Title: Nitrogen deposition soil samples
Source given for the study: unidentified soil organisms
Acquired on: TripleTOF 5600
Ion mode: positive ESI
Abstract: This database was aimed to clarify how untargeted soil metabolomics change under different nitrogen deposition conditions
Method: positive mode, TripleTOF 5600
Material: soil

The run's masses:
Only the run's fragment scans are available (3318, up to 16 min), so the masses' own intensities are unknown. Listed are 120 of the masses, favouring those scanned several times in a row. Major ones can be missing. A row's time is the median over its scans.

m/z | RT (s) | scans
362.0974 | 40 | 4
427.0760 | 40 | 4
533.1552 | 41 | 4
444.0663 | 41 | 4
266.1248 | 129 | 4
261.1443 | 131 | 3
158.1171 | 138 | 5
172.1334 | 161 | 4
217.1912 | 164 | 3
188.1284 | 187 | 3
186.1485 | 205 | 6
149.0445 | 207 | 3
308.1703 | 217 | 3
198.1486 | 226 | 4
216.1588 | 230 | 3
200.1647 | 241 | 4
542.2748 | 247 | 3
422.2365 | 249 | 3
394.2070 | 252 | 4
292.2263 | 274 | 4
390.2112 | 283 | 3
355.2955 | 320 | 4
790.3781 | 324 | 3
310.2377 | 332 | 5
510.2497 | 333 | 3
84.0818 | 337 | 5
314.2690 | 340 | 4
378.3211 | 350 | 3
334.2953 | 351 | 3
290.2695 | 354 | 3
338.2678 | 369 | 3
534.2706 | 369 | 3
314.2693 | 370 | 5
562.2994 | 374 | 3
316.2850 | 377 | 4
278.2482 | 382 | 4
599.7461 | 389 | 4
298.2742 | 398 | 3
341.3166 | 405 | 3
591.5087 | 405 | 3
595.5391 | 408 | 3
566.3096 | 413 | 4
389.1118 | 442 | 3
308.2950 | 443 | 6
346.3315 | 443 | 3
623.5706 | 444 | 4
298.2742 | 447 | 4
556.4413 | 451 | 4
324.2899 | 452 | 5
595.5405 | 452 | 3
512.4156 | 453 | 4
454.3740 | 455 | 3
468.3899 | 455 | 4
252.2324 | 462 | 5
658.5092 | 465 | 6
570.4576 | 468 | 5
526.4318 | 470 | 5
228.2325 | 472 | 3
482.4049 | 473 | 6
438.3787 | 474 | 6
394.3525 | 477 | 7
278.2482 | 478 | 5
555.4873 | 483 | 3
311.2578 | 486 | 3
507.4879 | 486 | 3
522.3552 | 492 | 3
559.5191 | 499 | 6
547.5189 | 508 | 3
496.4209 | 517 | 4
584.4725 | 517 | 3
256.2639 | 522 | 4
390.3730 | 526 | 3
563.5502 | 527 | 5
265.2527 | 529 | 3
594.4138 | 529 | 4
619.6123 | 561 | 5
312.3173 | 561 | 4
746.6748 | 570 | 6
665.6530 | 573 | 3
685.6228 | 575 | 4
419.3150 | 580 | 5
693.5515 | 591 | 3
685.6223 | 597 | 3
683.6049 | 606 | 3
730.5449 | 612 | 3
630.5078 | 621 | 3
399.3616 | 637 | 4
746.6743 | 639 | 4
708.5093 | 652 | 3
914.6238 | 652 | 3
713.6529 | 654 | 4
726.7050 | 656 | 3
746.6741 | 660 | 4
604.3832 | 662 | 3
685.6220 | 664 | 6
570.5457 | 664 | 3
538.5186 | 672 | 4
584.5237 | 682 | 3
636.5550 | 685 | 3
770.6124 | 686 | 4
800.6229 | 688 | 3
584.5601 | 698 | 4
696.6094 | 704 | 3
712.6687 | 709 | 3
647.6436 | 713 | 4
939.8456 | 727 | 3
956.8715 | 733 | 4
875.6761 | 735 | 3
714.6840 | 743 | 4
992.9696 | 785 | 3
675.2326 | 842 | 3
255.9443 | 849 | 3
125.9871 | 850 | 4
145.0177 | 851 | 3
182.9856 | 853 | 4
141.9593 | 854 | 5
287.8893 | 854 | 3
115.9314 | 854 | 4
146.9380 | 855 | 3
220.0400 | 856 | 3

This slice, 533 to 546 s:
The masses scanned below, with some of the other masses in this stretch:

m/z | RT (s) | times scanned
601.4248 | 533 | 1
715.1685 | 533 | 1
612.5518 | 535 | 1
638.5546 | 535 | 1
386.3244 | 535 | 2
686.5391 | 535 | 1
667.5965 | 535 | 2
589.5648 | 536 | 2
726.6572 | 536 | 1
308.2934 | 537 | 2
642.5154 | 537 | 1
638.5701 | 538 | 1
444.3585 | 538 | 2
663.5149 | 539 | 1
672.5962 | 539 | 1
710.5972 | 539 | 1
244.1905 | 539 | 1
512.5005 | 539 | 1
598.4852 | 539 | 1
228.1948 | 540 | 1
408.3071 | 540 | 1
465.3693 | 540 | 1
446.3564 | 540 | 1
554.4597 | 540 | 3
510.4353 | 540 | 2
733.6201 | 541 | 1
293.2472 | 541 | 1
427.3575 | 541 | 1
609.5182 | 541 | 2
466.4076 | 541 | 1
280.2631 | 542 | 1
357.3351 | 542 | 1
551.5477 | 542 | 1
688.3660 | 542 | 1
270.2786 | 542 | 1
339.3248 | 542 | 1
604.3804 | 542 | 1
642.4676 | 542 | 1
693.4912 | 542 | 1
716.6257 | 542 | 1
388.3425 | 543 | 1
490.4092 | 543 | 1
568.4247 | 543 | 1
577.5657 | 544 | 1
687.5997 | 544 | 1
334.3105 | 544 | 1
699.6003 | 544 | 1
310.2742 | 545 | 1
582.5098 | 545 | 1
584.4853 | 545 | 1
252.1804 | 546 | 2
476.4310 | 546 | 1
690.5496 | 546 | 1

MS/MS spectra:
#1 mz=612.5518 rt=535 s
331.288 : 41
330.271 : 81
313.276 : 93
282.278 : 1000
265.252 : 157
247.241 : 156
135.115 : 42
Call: Tentative composition C37H74NO5+. This scan alone may not settle the call.
Annotated peaks:
247.241 C18H31+
265.252 C18H33O+
282.278 C18H36NO+
313.276 C19H37O3+

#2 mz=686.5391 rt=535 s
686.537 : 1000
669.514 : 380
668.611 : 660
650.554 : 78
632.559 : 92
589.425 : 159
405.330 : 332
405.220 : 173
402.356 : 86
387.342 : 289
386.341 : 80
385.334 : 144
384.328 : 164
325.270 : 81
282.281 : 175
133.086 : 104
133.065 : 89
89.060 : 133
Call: Neutral losses: NH3 to 669.514. Fragments with one fitting formula: 89.060 C4H9O2+.

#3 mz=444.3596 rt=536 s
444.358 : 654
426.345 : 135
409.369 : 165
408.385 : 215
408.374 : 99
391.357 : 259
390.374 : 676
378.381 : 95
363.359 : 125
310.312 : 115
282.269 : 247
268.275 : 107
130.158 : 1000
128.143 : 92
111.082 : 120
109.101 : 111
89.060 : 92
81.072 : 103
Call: Neutral losses: HCl to 408.385. Fragments with one fitting formula: 130.158 C8H20N+, 128.143 C8H18N+, 111.082 C7H11O+, 109.101 C8H13+, 89.060 C4H9O2+.

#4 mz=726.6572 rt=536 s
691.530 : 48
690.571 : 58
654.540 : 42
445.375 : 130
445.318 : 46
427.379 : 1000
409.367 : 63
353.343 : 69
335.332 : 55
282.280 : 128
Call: Tentative formulas, best first: C44H88NO6+, score 0.17.

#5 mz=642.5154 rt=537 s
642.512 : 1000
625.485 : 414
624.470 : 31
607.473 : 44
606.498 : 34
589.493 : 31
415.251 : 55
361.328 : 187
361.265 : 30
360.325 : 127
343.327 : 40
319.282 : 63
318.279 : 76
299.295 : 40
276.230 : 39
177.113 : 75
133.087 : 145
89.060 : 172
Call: Ion C33H72NO10+, likely [M+NH4]+ of C33H68O10; structure open. This scan alone may not settle the call.
Annotated peaks:
89.060 C4H9O2+
133.087 C6H13O3+
177.113 C8H17O4+
299.295 C19H39O2+
318.279 C21H36NO+
319.282 C18H39O4+
415.251 C18H39O10+
606.498 C33H68NO8+ (2 H2O lost)
607.473 C33H67O9+ (H2O + NH3 lost)
625.485 C33H69O10+ (NH3 lost)
642.512 C33H72NO10+ (precursor)
Ranked candidates for C33H68O10 [M+NH4]+:
CCCCCCCCCCCCCCCOCCOCCOCCOCCOCCOCCOCCOCCOCCO: 0.29
CCCCCCCCCCCCCOCC(CC)OCCOCCOCCOCCOCCOCCOCCOCCO: 0.06
not listed: 0.65

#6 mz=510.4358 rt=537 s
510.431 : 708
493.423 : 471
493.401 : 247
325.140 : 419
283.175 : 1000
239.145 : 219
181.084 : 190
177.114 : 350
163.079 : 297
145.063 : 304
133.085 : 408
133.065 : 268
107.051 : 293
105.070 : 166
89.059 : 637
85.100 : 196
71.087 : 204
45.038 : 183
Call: Fragments with one fitting formula: 89.059 C4H9O2+, 85.100 C6H13+.

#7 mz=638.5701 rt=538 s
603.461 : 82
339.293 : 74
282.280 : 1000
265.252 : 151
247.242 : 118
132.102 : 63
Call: Ion C39H76NO5+, likely [M+H]+ of C39H75NO5; structure open. Likely class: Glycerolipids.
Annotated peaks:
132.102 C6H14NO2+
247.242 C18H31+
265.252 C18H33O+
282.280 C18H36NO+

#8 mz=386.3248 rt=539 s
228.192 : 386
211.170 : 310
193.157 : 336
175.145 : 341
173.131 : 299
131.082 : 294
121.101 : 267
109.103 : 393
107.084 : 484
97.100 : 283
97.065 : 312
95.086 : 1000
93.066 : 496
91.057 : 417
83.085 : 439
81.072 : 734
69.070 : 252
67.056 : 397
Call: Tentative composition C22H44NO4+.
Annotated peaks:
69.070 C5H9+
81.072 C6H9+
83.085 C6H11+
95.086 C7H11+
97.065 C6H9O+
97.100 C7H13+
107.084 C8H11+
109.103 C8H13+
121.101 C9H13+
193.157 C13H21O+
211.170 C13H23O2+

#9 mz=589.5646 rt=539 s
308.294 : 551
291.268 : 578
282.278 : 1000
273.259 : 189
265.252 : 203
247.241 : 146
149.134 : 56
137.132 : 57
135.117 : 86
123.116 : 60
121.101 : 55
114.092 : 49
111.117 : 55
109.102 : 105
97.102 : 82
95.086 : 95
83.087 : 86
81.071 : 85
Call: Tentative composition C38H73N2O2+.
Annotated peaks:
81.071 C6H9+
83.087 C6H11+
95.086 C7H11+
97.102 C7H13+
109.102 C8H13+
111.117 C8H15+
114.092 C6H12NO+
121.101 C9H13+
123.116 C9H15+
135.117 C10H15+
137.132 C10H17+
149.134 C11H17+
265.252 C18H33O+
273.259 C20H33+
282.278 C18H36NO+
291.268 C20H35O+
308.294 C20H38NO+

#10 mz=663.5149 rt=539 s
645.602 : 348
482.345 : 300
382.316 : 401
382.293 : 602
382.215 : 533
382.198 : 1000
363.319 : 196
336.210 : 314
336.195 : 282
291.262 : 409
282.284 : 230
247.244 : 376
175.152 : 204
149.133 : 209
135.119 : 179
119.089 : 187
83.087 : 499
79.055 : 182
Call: Fragments with one fitting formula: 149.133 C11H17+, 83.087 C6H11+, 79.055 C6H7+.

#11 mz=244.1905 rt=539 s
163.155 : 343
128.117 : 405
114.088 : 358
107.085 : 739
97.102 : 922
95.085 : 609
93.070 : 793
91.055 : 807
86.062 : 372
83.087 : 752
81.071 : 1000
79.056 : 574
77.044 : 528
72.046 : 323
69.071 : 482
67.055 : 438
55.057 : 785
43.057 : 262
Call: Tentative composition C13H26NO3+.
Annotated peaks:
67.055 C5H7+
69.071 C5H9+
81.071 C6H9+
83.087 C6H11+
91.055 C7H7+
93.070 C7H9+
95.085 C7H11+
97.102 C7H13+
107.085 C8H11+

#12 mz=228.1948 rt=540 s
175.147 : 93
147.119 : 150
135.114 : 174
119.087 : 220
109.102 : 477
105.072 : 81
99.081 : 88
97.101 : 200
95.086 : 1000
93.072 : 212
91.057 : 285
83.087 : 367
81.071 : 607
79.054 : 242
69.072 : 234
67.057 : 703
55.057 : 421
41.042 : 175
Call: Ion formula C13H26NO2+; adduct and structure open. This scan alone may not settle the call.
Annotated peaks:
79.054 C6H7+
81.071 C6H9+
83.087 C6H11+
95.086 C7H11+
97.101 C7H13+
99.081 C6H11O+
109.102 C8H13+
119.087 C9H11+

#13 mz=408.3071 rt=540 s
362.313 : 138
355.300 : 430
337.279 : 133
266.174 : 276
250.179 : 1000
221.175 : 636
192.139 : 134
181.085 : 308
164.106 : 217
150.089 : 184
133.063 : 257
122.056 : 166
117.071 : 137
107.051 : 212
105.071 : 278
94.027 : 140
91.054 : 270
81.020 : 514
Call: Fragments with one fitting formula: 105.071 C8H9+.

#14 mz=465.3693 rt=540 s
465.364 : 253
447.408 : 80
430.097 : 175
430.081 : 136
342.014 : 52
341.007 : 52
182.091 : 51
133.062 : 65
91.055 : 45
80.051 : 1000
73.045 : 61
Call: Tentative formulas, best first: C27H49N2O4+, score 0.20. Fragments with one fitting formula: 80.051 C5H6N+.

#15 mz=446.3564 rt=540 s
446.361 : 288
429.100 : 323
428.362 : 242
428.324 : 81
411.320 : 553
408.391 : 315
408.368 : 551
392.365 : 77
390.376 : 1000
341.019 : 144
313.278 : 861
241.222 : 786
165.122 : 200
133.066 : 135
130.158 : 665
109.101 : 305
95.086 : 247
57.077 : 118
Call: Neutral losses: H2O + NH3 to 411.320. Fragments with one fitting formula: 130.158 C8H20N+, 95.086 C7H11+.

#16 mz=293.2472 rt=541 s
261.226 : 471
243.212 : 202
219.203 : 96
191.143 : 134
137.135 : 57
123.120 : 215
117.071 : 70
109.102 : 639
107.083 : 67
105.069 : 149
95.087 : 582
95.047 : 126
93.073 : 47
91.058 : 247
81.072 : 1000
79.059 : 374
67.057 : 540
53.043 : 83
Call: Tentative composition C19H33O2+. This scan alone may not settle the call. Some main peaks are unassigned, so the spectrum may be mixed.

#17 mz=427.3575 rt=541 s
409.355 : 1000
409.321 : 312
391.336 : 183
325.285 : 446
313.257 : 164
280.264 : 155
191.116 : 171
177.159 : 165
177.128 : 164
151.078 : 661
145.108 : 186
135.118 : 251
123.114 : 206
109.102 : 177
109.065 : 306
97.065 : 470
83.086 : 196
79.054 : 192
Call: Ion formula C29H47O2+; adduct and structure open. This scan alone may not settle the call.

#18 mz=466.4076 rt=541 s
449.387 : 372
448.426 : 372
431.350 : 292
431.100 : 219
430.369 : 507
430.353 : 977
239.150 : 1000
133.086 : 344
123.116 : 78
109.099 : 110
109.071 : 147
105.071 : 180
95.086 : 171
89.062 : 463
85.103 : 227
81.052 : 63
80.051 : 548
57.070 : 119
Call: Tentative composition C25H56NO6+. This scan alone may not settle the call.

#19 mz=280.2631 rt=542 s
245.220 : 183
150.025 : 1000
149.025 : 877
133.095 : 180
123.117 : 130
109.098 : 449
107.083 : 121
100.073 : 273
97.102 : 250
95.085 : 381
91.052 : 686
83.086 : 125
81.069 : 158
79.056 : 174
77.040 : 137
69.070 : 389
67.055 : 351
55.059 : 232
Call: Tentative composition C18H34NO+. This scan alone may not settle the call. Some main peaks are unassigned, so the spectrum may be mixed.

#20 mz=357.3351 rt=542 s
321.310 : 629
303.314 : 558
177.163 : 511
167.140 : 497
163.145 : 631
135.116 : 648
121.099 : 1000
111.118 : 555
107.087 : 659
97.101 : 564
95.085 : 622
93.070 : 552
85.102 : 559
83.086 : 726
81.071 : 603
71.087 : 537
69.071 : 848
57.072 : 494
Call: Ion C22H45O3+, likely [M+H]+ of C22H44O3; structure open. Likely class: Fatty Acyls.
Annotated peaks:
69.071 C5H9+
71.087 C5H11+
81.071 C6H9+
83.086 C6H11+
85.102 C6H13+
93.070 C7H9+
95.085 C7H11+
97.101 C7H13+
111.118 C8H15+
135.116 C10H15+
177.163 C13H21+

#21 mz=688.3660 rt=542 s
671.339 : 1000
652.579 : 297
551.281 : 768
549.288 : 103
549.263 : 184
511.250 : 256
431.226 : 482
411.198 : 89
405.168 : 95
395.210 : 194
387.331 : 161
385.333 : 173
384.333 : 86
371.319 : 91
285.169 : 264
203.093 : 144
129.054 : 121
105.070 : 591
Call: Neutral losses: NH3 to 671.339.

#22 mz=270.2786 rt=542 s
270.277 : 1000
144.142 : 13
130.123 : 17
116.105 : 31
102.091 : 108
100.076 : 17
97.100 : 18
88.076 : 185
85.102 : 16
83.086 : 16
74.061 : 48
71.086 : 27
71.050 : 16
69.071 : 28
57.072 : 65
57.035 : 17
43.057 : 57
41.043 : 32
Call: Fragments with one fitting formula: 97.100 C7H13+, 88.076 C4H10NO+, 85.102 C6H13+, 83.086 C6H11+, 74.061 C3H8NO+, 71.086 C5H11+, 69.071 C5H9+, 57.072 C4H9+, 57.035 C3H5O+.

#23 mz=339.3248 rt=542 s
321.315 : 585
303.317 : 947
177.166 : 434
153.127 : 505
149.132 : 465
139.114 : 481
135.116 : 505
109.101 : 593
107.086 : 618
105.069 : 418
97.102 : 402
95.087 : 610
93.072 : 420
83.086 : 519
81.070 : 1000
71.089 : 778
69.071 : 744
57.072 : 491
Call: Appears at about the same time as scan 20, and together they fit one molecule, C22H44O3, as [M+H]+ there and [M+H-H2O]+ here. The ion is then C22H43O2+.
Annotated peaks:
69.071 C5H9+
81.070 C6H9+
83.086 C6H11+
95.087 C7H11+
97.102 C7H13+
105.069 C8H9+
107.086 C8H11+
109.101 C8H13+
135.116 C10H15+
149.132 C11H17+
153.127 C10H17O+
321.315 C22H41O+ (H2O lost)

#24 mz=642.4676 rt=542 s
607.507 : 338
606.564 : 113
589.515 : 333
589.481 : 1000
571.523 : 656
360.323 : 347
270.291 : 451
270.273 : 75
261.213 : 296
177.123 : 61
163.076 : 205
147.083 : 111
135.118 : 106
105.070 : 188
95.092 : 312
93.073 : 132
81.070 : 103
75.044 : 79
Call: Fragments with one fitting formula: 135.118 C10H15+, 81.070 C6H9+, 75.044 C3H7O2+.

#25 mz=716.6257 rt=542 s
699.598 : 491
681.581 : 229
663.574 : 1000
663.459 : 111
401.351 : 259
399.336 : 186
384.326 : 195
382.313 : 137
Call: Tentative formulas, best first: C45H82NO5+, score 0.24. Neutral losses: NH3 to 699.598.

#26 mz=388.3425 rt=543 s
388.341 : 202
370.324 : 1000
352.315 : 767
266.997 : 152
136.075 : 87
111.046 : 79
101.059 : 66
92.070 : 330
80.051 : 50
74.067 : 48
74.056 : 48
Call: Fragments with one fitting formula: 92.070 C3H10NO2+, 80.051 C5H6N+.

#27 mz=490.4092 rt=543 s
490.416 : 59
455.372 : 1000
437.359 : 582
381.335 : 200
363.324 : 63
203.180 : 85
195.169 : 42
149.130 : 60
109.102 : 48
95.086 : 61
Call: A weak lead: MG 24:1;O2, C27H52O6, [M+NH4]+.
Annotated peaks:
95.086 C7H11+
109.102 C8H13+
203.180 C15H23+
363.324 C24H43O2+
381.335 C24H45O3+
455.372 C27H51O5+ (H2O + NH3 lost)
490.416 C27H56NO6+ (precursor)

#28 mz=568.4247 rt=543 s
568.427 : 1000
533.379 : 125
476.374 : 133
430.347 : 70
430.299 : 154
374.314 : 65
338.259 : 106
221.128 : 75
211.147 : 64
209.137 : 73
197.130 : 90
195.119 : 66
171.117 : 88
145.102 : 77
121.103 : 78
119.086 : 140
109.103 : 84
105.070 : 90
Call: Fragments with one fitting formula: 171.117 C13H15+, 145.102 C11H13+, 109.103 C8H13+, 105.070 C8H9+.

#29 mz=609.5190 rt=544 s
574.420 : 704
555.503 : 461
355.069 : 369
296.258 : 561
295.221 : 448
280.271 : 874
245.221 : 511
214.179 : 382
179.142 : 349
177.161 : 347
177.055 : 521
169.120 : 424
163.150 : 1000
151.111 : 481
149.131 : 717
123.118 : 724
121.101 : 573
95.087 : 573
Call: Fragments with one fitting formula: 123.118 C9H15+, 121.101 C9H13+, 95.087 C7H11+.

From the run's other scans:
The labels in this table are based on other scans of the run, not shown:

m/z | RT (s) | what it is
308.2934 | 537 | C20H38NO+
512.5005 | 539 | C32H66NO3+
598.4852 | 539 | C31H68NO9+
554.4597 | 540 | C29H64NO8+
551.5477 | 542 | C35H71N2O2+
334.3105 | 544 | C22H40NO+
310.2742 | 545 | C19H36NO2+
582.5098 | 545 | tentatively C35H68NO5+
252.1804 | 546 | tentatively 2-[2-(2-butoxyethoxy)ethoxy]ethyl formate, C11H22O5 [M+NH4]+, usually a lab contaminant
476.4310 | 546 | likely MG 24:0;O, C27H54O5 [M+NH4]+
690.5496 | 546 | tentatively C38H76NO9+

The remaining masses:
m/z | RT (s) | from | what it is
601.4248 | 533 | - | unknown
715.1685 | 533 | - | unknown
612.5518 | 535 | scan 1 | tentatively C37H74NO5+
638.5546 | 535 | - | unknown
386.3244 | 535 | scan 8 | tentatively C22H44NO4+
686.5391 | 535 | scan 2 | unknown
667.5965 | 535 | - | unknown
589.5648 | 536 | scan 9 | tentatively C38H73N2O2+
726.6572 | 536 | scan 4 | unknown
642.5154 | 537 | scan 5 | probably C33H68O10 [M+NH4]+
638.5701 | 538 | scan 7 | probably C39H75NO5 [M+H]+
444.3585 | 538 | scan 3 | unknown
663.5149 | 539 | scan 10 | unknown
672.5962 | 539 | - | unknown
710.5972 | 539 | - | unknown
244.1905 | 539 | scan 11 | tentatively C13H26NO3+
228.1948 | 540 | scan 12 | probably C13H26NO2+
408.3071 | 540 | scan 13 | unknown
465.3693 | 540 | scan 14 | unknown
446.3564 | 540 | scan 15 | unknown
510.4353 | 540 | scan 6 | unknown
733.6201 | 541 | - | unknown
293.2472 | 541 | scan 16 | tentatively C19H33O2+ (the spectrum may be mixed)
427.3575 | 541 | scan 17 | probably C29H47O2+
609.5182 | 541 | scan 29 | unknown
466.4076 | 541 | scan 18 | tentatively C25H56NO6+
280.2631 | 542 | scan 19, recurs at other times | tentatively C18H34NO+ (the spectrum may be mixed) (perhaps background, or a peak's tail)
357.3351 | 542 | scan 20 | probably C22H44O3 [M+H]+
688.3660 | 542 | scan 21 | unknown
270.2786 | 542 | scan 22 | unknown
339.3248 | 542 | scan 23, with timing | probably [M+H-H2O]+ of the molecule that gives 357.3351 (C22H44O3)
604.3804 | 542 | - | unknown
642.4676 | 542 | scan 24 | unknown
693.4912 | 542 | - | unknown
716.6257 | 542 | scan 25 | unknown
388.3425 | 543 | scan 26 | unknown
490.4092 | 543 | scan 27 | tentatively MG 24:1;O2, C27H52O6 [M+NH4]+
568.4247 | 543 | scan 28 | unknown
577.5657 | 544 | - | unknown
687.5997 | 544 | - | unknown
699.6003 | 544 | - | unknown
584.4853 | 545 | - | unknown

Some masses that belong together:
- At 542 s, 2 masses probably come from one molecule, C22H44O3: 357.3351 [M+H]+ and 339.3248 [M+H-H2O]+.